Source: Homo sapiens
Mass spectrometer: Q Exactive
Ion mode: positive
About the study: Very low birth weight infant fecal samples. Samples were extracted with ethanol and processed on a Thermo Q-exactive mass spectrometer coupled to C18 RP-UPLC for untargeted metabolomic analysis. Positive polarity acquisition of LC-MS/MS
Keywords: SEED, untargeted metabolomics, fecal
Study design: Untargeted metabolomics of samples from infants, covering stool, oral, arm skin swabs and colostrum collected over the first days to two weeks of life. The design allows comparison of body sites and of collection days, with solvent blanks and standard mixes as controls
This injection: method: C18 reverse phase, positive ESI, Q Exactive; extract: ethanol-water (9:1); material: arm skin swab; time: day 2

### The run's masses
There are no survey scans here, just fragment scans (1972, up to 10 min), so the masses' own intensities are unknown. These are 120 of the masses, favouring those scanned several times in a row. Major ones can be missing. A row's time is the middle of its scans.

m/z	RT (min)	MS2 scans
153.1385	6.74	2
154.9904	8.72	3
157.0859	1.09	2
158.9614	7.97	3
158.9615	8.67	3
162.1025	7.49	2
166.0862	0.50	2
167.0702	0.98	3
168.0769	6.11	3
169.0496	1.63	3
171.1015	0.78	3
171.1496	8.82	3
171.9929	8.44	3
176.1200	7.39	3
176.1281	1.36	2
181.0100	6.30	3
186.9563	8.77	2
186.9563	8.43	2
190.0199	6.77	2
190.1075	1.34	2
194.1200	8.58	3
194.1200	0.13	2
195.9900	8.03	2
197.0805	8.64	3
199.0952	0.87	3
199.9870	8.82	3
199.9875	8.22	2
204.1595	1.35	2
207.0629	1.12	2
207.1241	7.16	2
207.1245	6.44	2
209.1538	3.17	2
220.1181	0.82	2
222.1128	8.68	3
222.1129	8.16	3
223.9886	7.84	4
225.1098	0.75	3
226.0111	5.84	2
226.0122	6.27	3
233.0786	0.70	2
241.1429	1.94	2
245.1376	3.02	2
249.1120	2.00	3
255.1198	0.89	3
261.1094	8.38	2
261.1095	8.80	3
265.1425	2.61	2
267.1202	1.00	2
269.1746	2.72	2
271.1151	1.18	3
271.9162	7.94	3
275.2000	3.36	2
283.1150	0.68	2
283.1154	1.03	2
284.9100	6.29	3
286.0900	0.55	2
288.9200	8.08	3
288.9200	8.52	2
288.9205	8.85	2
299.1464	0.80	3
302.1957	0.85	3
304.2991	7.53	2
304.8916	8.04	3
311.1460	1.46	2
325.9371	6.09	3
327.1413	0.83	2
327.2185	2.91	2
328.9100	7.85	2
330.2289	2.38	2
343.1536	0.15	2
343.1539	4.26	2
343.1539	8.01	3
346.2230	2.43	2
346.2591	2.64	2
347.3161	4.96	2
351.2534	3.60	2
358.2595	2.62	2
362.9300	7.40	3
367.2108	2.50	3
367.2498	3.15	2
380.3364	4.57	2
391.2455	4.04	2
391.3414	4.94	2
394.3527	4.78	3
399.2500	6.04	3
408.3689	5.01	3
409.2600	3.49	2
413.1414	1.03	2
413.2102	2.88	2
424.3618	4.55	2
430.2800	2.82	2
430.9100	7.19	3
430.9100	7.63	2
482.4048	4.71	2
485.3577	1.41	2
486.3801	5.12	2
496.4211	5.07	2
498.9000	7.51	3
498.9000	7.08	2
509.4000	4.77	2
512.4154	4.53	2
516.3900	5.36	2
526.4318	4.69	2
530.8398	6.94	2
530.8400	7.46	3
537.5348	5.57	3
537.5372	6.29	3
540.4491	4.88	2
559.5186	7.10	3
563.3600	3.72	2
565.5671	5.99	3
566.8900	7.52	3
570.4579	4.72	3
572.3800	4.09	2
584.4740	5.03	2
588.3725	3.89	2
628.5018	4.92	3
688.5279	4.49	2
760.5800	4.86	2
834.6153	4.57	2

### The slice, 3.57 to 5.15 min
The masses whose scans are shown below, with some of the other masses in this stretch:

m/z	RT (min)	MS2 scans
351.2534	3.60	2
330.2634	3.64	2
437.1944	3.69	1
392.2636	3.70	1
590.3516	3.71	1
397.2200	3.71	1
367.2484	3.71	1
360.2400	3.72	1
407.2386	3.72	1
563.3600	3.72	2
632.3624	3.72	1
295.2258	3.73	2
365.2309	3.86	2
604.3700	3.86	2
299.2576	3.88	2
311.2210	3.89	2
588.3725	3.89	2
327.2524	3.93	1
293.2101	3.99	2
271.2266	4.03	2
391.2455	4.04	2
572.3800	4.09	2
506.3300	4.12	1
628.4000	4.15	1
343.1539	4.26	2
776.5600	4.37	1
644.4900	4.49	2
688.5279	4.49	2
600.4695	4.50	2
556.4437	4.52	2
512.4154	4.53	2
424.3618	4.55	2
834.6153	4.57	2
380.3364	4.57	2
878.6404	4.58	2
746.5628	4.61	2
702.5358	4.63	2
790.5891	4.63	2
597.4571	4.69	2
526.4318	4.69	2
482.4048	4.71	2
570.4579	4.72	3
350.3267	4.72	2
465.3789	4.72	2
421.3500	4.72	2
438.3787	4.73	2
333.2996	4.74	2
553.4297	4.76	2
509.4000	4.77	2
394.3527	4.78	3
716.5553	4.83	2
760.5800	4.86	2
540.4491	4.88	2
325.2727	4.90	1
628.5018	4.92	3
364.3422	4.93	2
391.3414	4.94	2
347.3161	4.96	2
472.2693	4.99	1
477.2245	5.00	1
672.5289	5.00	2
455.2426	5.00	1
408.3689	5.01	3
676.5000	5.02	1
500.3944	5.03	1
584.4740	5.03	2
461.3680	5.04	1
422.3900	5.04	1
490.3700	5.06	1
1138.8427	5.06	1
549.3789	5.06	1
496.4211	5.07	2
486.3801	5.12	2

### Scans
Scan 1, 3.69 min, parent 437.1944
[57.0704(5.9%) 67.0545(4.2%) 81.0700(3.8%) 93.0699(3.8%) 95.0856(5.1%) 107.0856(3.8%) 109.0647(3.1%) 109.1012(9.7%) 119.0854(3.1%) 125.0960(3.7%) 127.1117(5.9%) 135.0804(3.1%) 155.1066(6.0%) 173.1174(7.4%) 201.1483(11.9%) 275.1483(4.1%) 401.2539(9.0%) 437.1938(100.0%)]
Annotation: C21H34KO7+; most likely C21H34O7 as [M+K]+. No structure assigned. This scan alone may not settle the call.
Peaks:
  437.1938: C21H34KO7+ (precursor)
  275.1483: C13H23O6+
  201.1483: C11H21O3+
  173.1174: C9H17O3+
  155.1066: C9H15O2+
  135.0804: C9H11O+
  127.1117: C8H15O+
  119.0854: C9H11+
  109.1012: C8H13+
  109.0647: C7H9O+
  107.0856: C8H11+
  95.0856: C7H11+
  93.0699: C7H9+
  81.0700: C6H9+
  67.0545: C5H7+
  57.0704: C4H9+

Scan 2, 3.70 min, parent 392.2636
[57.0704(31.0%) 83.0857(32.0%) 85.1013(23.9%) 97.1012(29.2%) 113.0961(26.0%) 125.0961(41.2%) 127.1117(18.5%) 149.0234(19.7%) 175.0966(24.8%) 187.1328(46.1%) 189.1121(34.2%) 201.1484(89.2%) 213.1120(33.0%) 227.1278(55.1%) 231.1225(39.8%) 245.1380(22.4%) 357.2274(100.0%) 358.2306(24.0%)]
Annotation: Ion formula probably C19H38NO7+.
Peaks:
  357.2274: C19H33O6+
  245.1380: C12H21O5+
  231.1225: C11H19O5+
  213.1120: C11H17O4+
  201.1484: C11H21O3+
  189.1121: C9H17O4+
  187.1328: C10H19O3+
  175.0966: C8H15O4+
  149.0234: C8H5O3+
  127.1117: C8H15O+
  113.0961: C7H13O+
  97.1012: C7H13+
  85.1013: C6H13+
  83.0857: C6H11+
  57.0704: C4H9+

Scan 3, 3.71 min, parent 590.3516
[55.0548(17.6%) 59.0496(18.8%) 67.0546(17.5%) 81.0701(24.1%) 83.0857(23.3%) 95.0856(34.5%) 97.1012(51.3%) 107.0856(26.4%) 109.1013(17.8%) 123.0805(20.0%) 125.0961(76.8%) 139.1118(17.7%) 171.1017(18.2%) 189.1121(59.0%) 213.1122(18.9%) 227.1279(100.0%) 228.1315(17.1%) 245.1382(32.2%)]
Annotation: Low-mass fragments fit 109.1013 C8H13+, 107.0856 C8H11+, 97.1012 C7H13+, 95.0856 C7H11+, 83.0857 C6H11+, 81.0701 C6H9+, 67.0546 C5H7+, 59.0496 C3H7O+, 55.0548 C4H7+. Ranked ion formulas (unconfirmed): C29H52NO11+ 0.22. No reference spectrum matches.

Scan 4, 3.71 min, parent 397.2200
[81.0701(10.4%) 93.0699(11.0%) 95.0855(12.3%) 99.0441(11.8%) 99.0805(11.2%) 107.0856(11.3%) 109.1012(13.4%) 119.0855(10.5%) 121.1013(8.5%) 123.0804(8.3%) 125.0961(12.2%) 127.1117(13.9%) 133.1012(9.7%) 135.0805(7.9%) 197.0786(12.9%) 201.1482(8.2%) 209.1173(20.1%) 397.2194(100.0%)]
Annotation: Ion formula probably C19H34NaO7+. This spectrum alone may not be enough to confirm it.
Peaks:
  397.2194: C19H34NaO7+ (precursor)
  209.1173: C12H17O3+
  201.1482: C11H21O3+
  197.0786: C8H14NaO4+
  135.0805: C9H11O+
  133.1012: C10H13+
  127.1117: C8H15O+
  121.1013: C9H13+
  119.0855: C9H11+
  109.1012: C8H13+
  107.0856: C8H11+
  99.0805: C6H11O+
  99.0441: C5H7O2+
  95.0855: C7H11+
  93.0699: C7H9+
  81.0701: C6H9+

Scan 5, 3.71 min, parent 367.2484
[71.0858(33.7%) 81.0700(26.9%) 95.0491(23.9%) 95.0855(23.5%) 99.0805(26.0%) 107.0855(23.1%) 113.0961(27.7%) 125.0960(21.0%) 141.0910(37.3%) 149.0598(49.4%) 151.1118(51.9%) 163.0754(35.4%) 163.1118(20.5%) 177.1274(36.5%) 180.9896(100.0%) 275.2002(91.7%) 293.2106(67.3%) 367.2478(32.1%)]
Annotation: C21H35O5+; most likely C21H34O5 as [M+H]+. No structure assigned.
Peaks:
  367.2478: C21H35O5+ (precursor)
  293.2106: C18H29O3+
  275.2002: C18H27O2+
  177.1274: C12H17O+
  163.1118: C11H15O+
  163.0754: C10H11O2+
  151.1118: C10H15O+
  149.0598: C9H9O2+
  141.0910: C8H13O2+
  113.0961: C7H13O+
  107.0855: C8H11+
  99.0805: C6H11O+
  95.0855: C7H11+
  95.0491: C6H7O+
  81.0700: C6H9+
  71.0858: C5H11+

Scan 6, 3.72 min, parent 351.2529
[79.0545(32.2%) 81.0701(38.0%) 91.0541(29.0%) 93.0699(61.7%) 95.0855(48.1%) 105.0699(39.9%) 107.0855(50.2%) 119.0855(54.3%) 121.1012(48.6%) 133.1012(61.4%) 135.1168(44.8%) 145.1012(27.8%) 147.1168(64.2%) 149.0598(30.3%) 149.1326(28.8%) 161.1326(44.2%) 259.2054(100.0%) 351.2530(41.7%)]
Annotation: C21H35O4+; most likely C21H34O4 as [M+H]+. No structure assigned.
Peaks:
  351.2530: C21H35O4+ (precursor)
  259.2054: C18H27O+
  161.1326: C12H17+
  149.1326: C11H17+
  149.0598: C9H9O2+
  147.1168: C11H15+
  145.1012: C11H13+
  135.1168: C10H15+
  133.1012: C10H13+
  121.1012: C9H13+
  119.0855: C9H11+
  107.0855: C8H11+
  105.0699: C8H9+
  95.0855: C7H11+
  93.0699: C7H9+
  91.0541: C7H7+
  81.0701: C6H9+
  79.0545: C6H7+

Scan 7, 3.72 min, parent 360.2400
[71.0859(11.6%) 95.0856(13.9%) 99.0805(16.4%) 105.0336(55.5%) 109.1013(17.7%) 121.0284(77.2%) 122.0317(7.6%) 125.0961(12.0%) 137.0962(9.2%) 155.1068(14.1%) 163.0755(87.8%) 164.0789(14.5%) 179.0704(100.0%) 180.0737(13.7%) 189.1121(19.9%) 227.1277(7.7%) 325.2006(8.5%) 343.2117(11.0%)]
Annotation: Ion formula probably C18H34NO6+.
Peaks:
  343.2117: C18H31O6+
  325.2006: C18H29O5+
  227.1277: C12H19O4+
  189.1121: C9H17O4+
  179.0704: C10H11O3+
  163.0755: C10H11O2+
  155.1068: C9H15O2+
  137.0962: C9H13O+
  121.0284: C7H5O2+
  109.1013: C8H13+
  105.0336: C7H5O+
  99.0805: C6H11O+
  95.0856: C7H11+
  71.0859: C5H11+

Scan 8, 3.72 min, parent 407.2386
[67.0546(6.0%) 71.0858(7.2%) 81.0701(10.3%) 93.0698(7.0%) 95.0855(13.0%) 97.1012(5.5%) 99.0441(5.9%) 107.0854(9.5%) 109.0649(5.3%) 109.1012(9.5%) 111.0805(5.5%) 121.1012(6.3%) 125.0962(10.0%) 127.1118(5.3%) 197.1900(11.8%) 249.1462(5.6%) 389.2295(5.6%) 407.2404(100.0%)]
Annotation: Ion formula probably C21H36NaO6+. This ion alone may not settle the call.
Peaks:
  407.2404: C21H36NaO6+ (precursor)
  389.2295: C21H34NaO5+
  249.1462: C13H22NaO3+
  197.1900: C13H25O+
  127.1118: C8H15O+
  121.1012: C9H13+
  111.0805: C7H11O+
  109.1012: C8H13+
  109.0649: C7H9O+
  107.0854: C8H11+
  99.0441: C5H7O2+
  97.1012: C7H13+
  95.0855: C7H11+
  93.0698: C7H9+
  81.0701: C6H9+
  71.0858: C5H11+
  67.0546: C5H7+

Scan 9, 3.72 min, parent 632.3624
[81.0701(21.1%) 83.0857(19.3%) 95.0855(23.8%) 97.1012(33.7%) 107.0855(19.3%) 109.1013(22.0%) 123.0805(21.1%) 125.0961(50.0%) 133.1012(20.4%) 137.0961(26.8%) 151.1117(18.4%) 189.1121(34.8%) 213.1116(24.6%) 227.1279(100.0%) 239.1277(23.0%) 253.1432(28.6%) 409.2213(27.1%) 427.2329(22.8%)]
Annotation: Low-mass fragments fit 133.1012 C10H13+, 109.1013 C8H13+, 107.0855 C8H11+, 97.1012 C7H13+, 95.0855 C7H11+, 83.0857 C6H11+, 81.0701 C6H9+. Ranked ion formulas (unconfirmed): C31H54NO12+ 0.15. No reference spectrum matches.

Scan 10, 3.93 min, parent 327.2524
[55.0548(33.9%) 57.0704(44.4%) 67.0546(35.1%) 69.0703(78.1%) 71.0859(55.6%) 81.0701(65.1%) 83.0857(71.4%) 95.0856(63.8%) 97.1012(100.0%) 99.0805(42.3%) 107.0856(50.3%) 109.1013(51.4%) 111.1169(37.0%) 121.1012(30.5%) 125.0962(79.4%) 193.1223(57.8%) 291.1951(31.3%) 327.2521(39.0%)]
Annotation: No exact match. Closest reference: FA 18:1 ([M+H]+ 283.2632), shifted by +43.9898 (+CO2). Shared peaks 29, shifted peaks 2. Formula C19H34O4, [M+H]+. The scaffold is a hypothesis.
Peaks:
  327.2521: C19H35O4+ (precursor)
  121.1012: C9H13+
  111.1169: C8H15+
  109.1013: C8H13+
  107.0856: C8H11+
  99.0805: C6H11O+
  97.1012: C7H13+
  95.0856: C7H11+
  83.0857: C6H11+
  81.0701: C6H9+
  71.0859: C5H11+
  69.0703: C5H9+
  67.0546: C5H7+
  57.0704: C4H9+
  55.0548: C4H7+

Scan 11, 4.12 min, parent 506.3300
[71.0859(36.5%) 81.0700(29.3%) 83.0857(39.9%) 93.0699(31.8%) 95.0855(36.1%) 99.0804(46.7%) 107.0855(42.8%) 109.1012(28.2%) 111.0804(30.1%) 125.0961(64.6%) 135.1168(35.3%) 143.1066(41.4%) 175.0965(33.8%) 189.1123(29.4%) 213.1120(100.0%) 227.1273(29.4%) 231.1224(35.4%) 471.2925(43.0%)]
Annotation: Ion formula probably C25H48NO9+.
Peaks:
  471.2925: C25H43O8+
  231.1224: C11H19O5+
  227.1273: C12H19O4+
  213.1120: C11H17O4+
  189.1123: C9H17O4+
  175.0965: C8H15O4+
  143.1066: C8H15O2+
  135.1168: C10H15+
  111.0804: C7H11O+
  109.1012: C8H13+
  107.0855: C8H11+
  99.0804: C6H11O+
  95.0855: C7H11+
  93.0699: C7H9+
  83.0857: C6H11+
  81.0700: C6H9+
  71.0859: C5H11+

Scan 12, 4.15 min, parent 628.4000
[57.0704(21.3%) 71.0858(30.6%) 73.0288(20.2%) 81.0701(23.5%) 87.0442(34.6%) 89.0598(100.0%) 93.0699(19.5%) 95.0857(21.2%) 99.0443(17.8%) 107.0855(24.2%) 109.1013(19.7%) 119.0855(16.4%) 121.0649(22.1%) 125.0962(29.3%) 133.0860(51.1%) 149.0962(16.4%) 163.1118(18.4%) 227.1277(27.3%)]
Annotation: Low-mass fragments fit 119.0855 C9H11+, 109.1013 C8H13+, 107.0855 C8H11+, 95.0857 C7H11+, 93.0699 C7H9+, 89.0598 C4H9O2+, 87.0442 C4H7O2+, 81.0701 C6H9+, 73.0288 C3H5O2+, 71.0858 C5H11+, 57.0704 C4H9+. No formula scored well. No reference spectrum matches.

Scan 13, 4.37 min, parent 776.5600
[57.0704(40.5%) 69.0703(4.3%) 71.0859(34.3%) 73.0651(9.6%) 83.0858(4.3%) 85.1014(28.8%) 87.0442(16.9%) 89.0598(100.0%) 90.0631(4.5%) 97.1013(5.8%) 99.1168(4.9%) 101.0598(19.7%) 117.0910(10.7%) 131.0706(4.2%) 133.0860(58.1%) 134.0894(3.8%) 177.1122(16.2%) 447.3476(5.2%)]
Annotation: Low-mass fragments fit 97.1013 C7H13+, 89.0598 C4H9O2+, 87.0442 C4H7O2+, 85.1014 C6H13+, 71.0859 C5H11+, 57.0704 C4H9+. No formula scored well. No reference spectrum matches.

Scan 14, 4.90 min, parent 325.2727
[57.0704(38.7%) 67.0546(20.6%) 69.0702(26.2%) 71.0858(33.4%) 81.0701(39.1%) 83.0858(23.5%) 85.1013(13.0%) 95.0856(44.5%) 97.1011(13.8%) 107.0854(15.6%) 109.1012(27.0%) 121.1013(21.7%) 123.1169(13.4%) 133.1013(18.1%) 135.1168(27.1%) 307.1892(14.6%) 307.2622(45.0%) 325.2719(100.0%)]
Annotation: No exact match. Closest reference: 8-hydroxy-8-(3-octyloxiran-2-yl)octanoic acid, CCCCCCCCC1OC1C(O)CCCCCCC(=O)O ([M+H-H2O]+ 297.2424), shifted by +28.0313 (+C2H4). (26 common, 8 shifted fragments) That gives C20H37O3+. Reads as C2H4 more (chain two carbons longer, or two methyls). Treat the relationship as a lead only.
Peaks:
  325.2719: C20H37O3+ (precursor)
  307.2622: C20H35O2+
  135.1168: C10H15+
  133.1013: C10H13+
  123.1169: C9H15+
  121.1013: C9H13+
  109.1012: C8H13+
  107.0854: C8H11+
  97.1011: C7H13+
  95.0856: C7H11+
  85.1013: C6H13+
  83.0858: C6H11+
  81.0701: C6H9+
  71.0858: C5H11+
  69.0702: C5H9+
  67.0546: C5H7+
  57.0704: C4H9+

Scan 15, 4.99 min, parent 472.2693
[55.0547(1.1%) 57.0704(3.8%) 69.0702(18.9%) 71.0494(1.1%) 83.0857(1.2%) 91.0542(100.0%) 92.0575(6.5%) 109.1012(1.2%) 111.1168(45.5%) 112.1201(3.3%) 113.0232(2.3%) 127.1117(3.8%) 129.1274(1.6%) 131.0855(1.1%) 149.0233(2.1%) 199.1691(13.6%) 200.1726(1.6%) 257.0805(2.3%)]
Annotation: [M+NH4]+ of C27H34O6; a weak lead is CC(C)C(=O)OCC(C)(C)C(OC(=O)c1ccccc1C(=O)OCc1ccccc1)C(C)C or something close to it. Likely class: Benzene and substituted derivatives.
Peaks:
  199.1691: C12H23O2+
  111.1168: C8H15+
  91.0542: C7H7+
  69.0702: C5H9+

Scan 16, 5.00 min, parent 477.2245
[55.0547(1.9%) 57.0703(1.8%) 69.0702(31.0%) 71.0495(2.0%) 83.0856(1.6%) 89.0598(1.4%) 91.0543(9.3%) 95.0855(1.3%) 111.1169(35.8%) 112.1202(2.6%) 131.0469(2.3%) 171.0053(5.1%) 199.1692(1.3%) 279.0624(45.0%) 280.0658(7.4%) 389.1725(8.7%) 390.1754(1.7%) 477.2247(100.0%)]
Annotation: Comes out with scan 15, and together they fit one molecule, C27H34O6, as [M+NH4]+ there and [M+Na]+ here. [M+Na]+ of C27H34O6; a weak lead is CC(C)C(=O)OCC(C)(C)C(OC(=O)c1ccccc1C(=O)OCc1ccccc1)C(C)C or something close to it.
Peaks:
  477.2247: C27H34NaO6+ (precursor)
  279.0624: C15H12NaO4+
  131.0469: C7H8NaO+
  111.1169: C8H15+
  91.0543: C7H7+
  71.0495: C4H7O+
  69.0702: C5H9+
  55.0547: C4H7+

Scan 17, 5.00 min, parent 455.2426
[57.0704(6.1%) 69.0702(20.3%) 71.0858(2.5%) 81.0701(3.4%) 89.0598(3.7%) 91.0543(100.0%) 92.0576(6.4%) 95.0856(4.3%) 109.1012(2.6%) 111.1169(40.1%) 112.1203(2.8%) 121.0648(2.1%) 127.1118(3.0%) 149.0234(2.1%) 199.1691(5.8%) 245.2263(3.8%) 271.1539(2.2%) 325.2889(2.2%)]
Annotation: Comes out with scan 15, and together they fit one molecule, C27H34O6, as [M+NH4]+ there and [M+H]+ here. So this ion is probably C27H35O6+.
Peaks:
  199.1691: C12H23O2+
  111.1169: C8H15+
  95.0856: C7H11+
  91.0543: C7H7+
  69.0702: C5H9+
  57.0704: C4H9+

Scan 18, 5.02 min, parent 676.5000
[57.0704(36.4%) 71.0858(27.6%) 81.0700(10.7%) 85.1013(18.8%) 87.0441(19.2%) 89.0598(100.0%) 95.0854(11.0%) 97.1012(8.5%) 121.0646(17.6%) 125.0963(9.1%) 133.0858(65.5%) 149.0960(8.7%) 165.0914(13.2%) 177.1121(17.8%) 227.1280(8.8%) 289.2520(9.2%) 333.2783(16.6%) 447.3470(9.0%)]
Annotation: [M+NH4]+ of C36H66O10; a weak lead is CCCCCCCCCCCCc1ccc(OCCOCCOCCOCCOCCOCCOCCOCCOCCO)cc1 or something close to it.
Peaks:
  333.2783: C22H37O2+
  289.2520: C20H33O+
  227.1280: C12H19O4+
  165.0914: C10H13O2+
  149.0960: C10H13O+
  121.0646: C8H9O+
  97.1012: C7H13+
  95.0854: C7H11+
  87.0441: C4H7O2+
  85.1013: C6H13+
  81.0700: C6H9+
  71.0858: C5H11+
  57.0704: C4H9+
Ranked candidates for C36H66O10 [M+NH4]+:
  31% CCCCCCCCCCCCc1ccc(OCCOCCOCCOCCOCCOCCOCCOCCOCCO)cc1
  69% other

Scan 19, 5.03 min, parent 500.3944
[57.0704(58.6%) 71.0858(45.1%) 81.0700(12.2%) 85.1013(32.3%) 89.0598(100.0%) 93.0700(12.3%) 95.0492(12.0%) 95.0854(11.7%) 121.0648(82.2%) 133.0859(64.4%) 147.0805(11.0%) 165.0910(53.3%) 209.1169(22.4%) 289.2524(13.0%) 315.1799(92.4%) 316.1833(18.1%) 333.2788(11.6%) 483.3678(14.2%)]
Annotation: [M+NH4]+ of C28H50O6; a weak lead is CCCCCCCCCCCCc1ccc(OCCOCCOCCOCCOCCO)cc1 or something close to it.
Peaks:
  483.3678: C28H51O6+
  315.1799: C16H27O6+
  209.1169: C12H17O3+
  165.0910: C10H13O2+
  147.0805: C10H11O+
  121.0648: C8H9O+
  95.0854: C7H11+
  95.0492: C6H7O+
  93.0700: C7H9+
  85.1013: C6H13+
  81.0700: C6H9+
  71.0858: C5H11+
  57.0704: C4H9+
Ranked candidates for C28H50O6 [M+NH4]+:
  17% CCCCCCCCCCCCc1ccc(OCCOCCOCCOCCOCCO)cc1
  5% CCCCCCCCCC(C)(C)c1ccc(OCCOCCOCCOCCOCCO)cc1 (in silico)
  78% other

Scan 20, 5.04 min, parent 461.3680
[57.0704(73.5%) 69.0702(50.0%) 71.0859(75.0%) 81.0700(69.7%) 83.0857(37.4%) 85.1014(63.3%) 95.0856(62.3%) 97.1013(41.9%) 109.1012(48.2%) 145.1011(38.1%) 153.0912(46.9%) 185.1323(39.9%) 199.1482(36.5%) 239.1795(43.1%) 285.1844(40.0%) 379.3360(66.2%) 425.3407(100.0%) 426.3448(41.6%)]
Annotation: Low-mass fragments fit 145.1011 C11H13+, 109.1012 C8H13+, 97.1013 C7H13+, 95.0856 C7H11+, 85.1014 C6H13+, 83.0857 C6H11+, 81.0700 C6H9+, 71.0859 C5H11+, 69.0702 C5H9+, 57.0704 C4H9+. No formula scored well. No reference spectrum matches.

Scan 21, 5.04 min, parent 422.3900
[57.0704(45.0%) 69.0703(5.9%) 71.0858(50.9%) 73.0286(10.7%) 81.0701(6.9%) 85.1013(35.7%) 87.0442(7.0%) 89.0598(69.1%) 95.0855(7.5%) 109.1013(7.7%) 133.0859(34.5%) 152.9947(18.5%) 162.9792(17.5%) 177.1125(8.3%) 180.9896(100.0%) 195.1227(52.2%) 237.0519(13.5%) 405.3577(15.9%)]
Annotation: Low-mass fragments fit 109.1013 C8H13+, 95.0855 C7H11+, 89.0598 C4H9O2+, 87.0442 C4H7O2+, 85.1013 C6H13+, 81.0701 C6H9+, 73.0286 C3H5O2+, 71.0858 C5H11+, 69.0703 C5H9+, 57.0704 C4H9+. No formula scored well. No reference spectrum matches.

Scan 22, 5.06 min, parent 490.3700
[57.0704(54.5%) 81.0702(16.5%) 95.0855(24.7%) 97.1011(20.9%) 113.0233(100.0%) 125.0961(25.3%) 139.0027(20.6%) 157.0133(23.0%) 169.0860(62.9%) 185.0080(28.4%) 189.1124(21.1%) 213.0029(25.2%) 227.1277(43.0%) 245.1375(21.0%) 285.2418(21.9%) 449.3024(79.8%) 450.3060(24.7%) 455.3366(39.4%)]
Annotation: Ion formula probably C26H52NO7+.
Peaks:
  455.3366: C26H47O6+
  285.2418: C17H33O3+
  245.1375: C12H21O5+
  227.1277: C12H19O4+
  189.1124: C9H17O4+
  169.0860: C9H13O3+
  157.0133: C6H5O5+
  113.0233: C5H5O3+
  97.1011: C7H13+
  95.0855: C7H11+
  81.0702: C6H9+
  57.0704: C4H9+

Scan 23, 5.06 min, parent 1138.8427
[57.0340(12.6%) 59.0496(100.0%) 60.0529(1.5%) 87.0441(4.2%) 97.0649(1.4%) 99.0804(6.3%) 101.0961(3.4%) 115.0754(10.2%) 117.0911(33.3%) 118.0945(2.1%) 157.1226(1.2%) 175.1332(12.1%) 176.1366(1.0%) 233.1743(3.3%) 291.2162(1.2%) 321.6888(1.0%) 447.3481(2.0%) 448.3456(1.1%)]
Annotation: [M+NH4]+ of C57H116O20; best candidate, uncertain: CC(O)COC(C)COC(C)COC(C)COC(C)COC(C)COC(C)COC(C)COC(C)COC(C)COC(C)COC(C)COC(C)COC(C)COC(C)COC(C)COC(C)COC(C)COC(C)CO.
Peaks:
  175.1332: C9H19O3+
  117.0911: C6H13O2+
  115.0754: C6H11O2+
  99.0804: C6H11O+
  87.0441: C4H7O2+
  59.0496: C3H7O+
  57.0340: C3H5O+
Ranked candidates for C57H116O20 [M+NH4]+:
  56% CC(O)COC(C)COC(C)COC(C)COC(C)COC(C)COC(C)COC(C)COC(C)COC(C)COC(C)COC(C)COC(C)COC(C)COC(C)COC(C)COC(C)COC(C)COC(C)CO
  44% other

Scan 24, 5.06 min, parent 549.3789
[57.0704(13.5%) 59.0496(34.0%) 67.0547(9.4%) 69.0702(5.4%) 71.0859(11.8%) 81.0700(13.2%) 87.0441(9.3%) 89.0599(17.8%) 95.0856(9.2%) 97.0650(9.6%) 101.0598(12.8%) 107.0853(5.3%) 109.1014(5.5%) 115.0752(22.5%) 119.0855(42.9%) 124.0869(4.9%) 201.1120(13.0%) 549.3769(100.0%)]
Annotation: C30H54NaO7+; most likely C30H54O7 as [M+Na]+. No structure assigned. This ion alone may not settle the call.
Peaks:
  549.3769: C30H54NaO7+ (precursor)
  201.1120: C10H17O4+
  119.0855: C9H11+
  115.0752: C6H11O2+
  109.1014: C8H13+
  107.0853: C8H11+
  101.0598: C5H9O2+
  97.0650: C6H9O+
  95.0856: C7H11+
  87.0441: C4H7O2+
  81.0700: C6H9+
  71.0859: C5H11+
  69.0702: C5H9+
  67.0547: C5H7+
  59.0496: C3H7O+
  57.0704: C4H9+

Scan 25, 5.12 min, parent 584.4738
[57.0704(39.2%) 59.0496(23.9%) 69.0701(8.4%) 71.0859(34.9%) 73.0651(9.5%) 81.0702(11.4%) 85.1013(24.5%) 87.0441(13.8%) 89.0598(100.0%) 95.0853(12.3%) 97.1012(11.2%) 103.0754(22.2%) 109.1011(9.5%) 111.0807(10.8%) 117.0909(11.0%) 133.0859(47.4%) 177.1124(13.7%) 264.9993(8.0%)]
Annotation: [M+NH4]+ of C30H62O9; a weak lead is CCCCCCCCCCCCCCOCCOCCOCCOCCOCCOCCOCCOCCO or something close to it.
Peaks:
  177.1124: C8H17O4+
  133.0859: C6H13O3+
  117.0909: C6H13O2+
  111.0807: C7H11O+
  109.1011: C8H13+
  103.0754: C5H11O2+
  97.1012: C7H13+
  95.0853: C7H11+
  89.0598: C4H9O2+
  87.0441: C4H7O2+
  85.1013: C6H13+
  81.0702: C6H9+
  73.0651: C4H9O+
  71.0859: C5H11+
  69.0701: C5H9+
  59.0496: C3H7O+
  57.0704: C4H9+

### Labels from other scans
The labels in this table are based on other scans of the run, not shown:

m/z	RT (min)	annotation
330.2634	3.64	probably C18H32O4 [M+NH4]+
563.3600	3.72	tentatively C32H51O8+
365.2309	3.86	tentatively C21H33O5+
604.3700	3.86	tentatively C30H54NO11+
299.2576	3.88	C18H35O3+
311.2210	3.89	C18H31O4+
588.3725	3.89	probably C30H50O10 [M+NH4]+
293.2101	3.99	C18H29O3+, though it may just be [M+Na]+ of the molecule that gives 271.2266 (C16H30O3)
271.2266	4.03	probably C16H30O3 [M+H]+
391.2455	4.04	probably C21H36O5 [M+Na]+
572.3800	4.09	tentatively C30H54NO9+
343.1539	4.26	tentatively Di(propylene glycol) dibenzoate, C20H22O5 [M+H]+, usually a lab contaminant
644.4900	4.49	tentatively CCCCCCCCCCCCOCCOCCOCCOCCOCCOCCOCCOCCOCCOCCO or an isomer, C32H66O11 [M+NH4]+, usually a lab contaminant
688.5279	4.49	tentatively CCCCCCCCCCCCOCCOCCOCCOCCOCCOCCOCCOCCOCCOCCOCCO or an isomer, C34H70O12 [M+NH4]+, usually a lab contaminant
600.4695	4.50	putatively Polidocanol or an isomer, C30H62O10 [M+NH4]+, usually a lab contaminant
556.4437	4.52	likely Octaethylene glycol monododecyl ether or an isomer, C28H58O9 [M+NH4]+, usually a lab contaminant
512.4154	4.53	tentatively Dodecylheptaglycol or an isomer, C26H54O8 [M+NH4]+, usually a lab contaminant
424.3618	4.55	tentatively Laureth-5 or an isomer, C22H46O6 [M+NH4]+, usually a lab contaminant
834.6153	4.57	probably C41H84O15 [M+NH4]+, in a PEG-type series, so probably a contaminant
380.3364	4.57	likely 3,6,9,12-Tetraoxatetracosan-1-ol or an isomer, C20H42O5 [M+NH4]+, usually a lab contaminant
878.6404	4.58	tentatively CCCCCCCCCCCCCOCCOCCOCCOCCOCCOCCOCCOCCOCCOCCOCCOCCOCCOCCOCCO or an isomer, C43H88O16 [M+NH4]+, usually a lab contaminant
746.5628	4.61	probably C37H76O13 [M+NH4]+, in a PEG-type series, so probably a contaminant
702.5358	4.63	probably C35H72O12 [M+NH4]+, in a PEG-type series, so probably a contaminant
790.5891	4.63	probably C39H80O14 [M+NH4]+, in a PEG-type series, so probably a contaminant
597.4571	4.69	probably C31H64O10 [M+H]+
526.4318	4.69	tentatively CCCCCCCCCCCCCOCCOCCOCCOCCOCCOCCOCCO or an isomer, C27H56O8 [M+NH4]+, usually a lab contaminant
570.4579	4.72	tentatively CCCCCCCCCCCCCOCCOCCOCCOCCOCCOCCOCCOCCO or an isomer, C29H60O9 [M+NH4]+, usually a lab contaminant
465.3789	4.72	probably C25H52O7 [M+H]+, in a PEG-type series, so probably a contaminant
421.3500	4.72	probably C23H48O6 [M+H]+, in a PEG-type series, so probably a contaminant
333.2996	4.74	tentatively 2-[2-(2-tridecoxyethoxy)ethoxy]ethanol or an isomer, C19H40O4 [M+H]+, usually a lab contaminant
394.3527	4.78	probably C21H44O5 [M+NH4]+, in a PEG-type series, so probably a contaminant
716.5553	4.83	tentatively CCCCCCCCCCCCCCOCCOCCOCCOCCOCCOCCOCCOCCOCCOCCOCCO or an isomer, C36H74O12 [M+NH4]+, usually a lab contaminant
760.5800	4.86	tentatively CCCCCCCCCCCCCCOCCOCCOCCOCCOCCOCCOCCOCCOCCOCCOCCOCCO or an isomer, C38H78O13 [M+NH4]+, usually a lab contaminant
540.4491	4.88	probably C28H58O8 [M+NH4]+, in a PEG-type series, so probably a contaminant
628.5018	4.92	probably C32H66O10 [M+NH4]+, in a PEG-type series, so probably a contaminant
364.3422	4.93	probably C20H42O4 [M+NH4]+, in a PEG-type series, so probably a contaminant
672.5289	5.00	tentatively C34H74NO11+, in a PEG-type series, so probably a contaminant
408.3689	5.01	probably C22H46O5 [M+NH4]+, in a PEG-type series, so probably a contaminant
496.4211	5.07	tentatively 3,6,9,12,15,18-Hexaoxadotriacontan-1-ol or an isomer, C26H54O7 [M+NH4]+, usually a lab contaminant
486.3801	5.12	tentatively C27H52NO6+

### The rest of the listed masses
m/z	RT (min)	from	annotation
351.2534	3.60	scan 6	probably C21H34O4 [M+H]+
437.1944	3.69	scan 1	probably C21H34O7 [M+K]+
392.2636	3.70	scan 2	tentatively C19H38NO7+
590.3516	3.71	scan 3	not assigned
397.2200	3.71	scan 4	tentatively C19H34NaO7+
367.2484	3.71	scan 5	probably C21H34O5 [M+H]+
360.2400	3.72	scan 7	tentatively C18H34NO6+
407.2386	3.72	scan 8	tentatively C21H36NaO6+
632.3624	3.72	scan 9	not assigned
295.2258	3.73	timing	probably [M+H-H2O]+ of the molecule that gives 330.2634 (C18H32O4)
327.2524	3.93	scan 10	probably C19H34O4 [M+H]+
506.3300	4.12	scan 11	tentatively C25H48NO9+
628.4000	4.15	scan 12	not assigned
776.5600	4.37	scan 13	not assigned
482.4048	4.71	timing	probably [M+NH4]+ of the molecule that gives 465.3789 (C25H52O7), in a PEG-type series, so probably a contaminant
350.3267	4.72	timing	probably [M+NH4]+ of the molecule that gives 333.2996 (tentatively 2-[2-(2-tridecoxyethoxy)ethoxy]ethanol or an isomer), usually a lab contaminant
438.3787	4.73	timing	probably [M+NH4]+ of the molecule that gives 421.3500 (C23H48O6), in a PEG-type series, so probably a contaminant
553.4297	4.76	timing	probably [M+H]+ of the molecule that gives 570.4579 (tentatively CCCCCCCCCCCCCOCCOCCOCCOCCOCCOCCOCCOCCO or an isomer), usually a lab contaminant
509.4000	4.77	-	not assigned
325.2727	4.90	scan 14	C20H37O3+
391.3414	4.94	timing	probably [M+H]+ of the molecule that gives 408.3689 (C22H46O5), in a PEG-type series, so probably a contaminant
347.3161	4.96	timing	probably [M+H]+ of the molecule that gives 364.3422 (C20H42O4), in a PEG-type series, so probably a contaminant
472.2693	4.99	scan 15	tentatively CC(C)C(=O)OCC(C)(C)C(OC(=O)c1ccccc1C(=O)OCc1ccccc1)C(C)C or an isomer, C27H34O6 [M+NH4]+, usually a lab contaminant
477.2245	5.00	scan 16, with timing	probably [M+Na]+ of the molecule that gives 472.2693 (C27H34O6), usually a lab contaminant
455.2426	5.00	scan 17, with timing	probably [M+H]+ of the molecule that gives 472.2693 (C27H34O6), usually a lab contaminant
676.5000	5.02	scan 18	tentatively CCCCCCCCCCCCc1ccc(OCCOCCOCCOCCOCCOCCOCCOCCOCCO)cc1 or an isomer, C36H66O10 [M+NH4]+, usually a lab contaminant
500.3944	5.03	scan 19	tentatively CCCCCCCCCCCCc1ccc(OCCOCCOCCOCCOCCO)cc1 or an isomer, C28H50O6 [M+NH4]+, usually a lab contaminant
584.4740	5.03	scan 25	tentatively CCCCCCCCCCCCCCOCCOCCOCCOCCOCCOCCOCCOCCO or an isomer, C30H62O9 [M+NH4]+, usually a lab contaminant
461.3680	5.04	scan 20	not assigned
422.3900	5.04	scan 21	not assigned
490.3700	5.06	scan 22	tentatively C26H52NO7+
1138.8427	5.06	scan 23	tentatively CC(O)COC(C)COC(C)COC(C)COC(C)COC(C)COC(C)COC(C)COC(C)COC(C)COC(C)COC(C)COC(C)COC(C)COC(C)COC(C)COC(C)COC(C)COC(C)CO, C57H116O20 [M+NH4]+, usually a lab contaminant
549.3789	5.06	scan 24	probably C30H54O7 [M+Na]+

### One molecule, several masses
- At 3.64 min, 2 masses probably come from one molecule, C18H32O4: 330.2634 [M+NH4]+ and 295.2258 [M+H-H2O]+.
- At 4.72 min, 2 masses probably come from one molecule, tentatively CCCCCCCCCCCCCOCCOCCOCCOCCOCCOCCOCCOCCO or an isomer (C29H60O9), usually a lab contaminant: 570.4579 [M+NH4]+ and 553.4297 [M+H]+.
- At 4.72 min, 2 masses probably come from one molecule, C25H52O7, in a PEG-type series, so probably a contaminant: 465.3789 [M+H]+ and 482.4048 [M+NH4]+.
- At 4.72 min, 2 masses probably come from one molecule, C23H48O6, in a PEG-type series, so probably a contaminant: 421.3500 [M+H]+ and 438.3787 [M+NH4]+.
- At 4.74 min, 2 masses probably come from one molecule, tentatively 2-[2-(2-tridecoxyethoxy)ethoxy]ethanol or an isomer (C19H40O4), usually a lab contaminant: 333.2996 [M+H]+ and 350.3267 [M+NH4]+.
- At 4.93 min, 2 masses probably come from one molecule, C20H42O4, in a PEG-type series, so probably a contaminant: 364.3422 [M+NH4]+ and 347.3161 [M+H]+.
- At 4.99 min, 3 masses probably come from one molecule, tentatively CC(C)C(=O)OCC(C)(C)C(OC(=O)c1ccccc1C(=O)OCc1ccccc1)C(C)C or an isomer (C27H34O6), usually a lab contaminant: 472.2693 [M+NH4]+, 455.2426 [M+H]+ and 477.2245 [M+Na]+.
- At 5.01 min, 2 masses probably come from one molecule, C22H46O5, in a PEG-type series, so probably a contaminant: 408.3689 [M+NH4]+ and 391.3414 [M+H]+.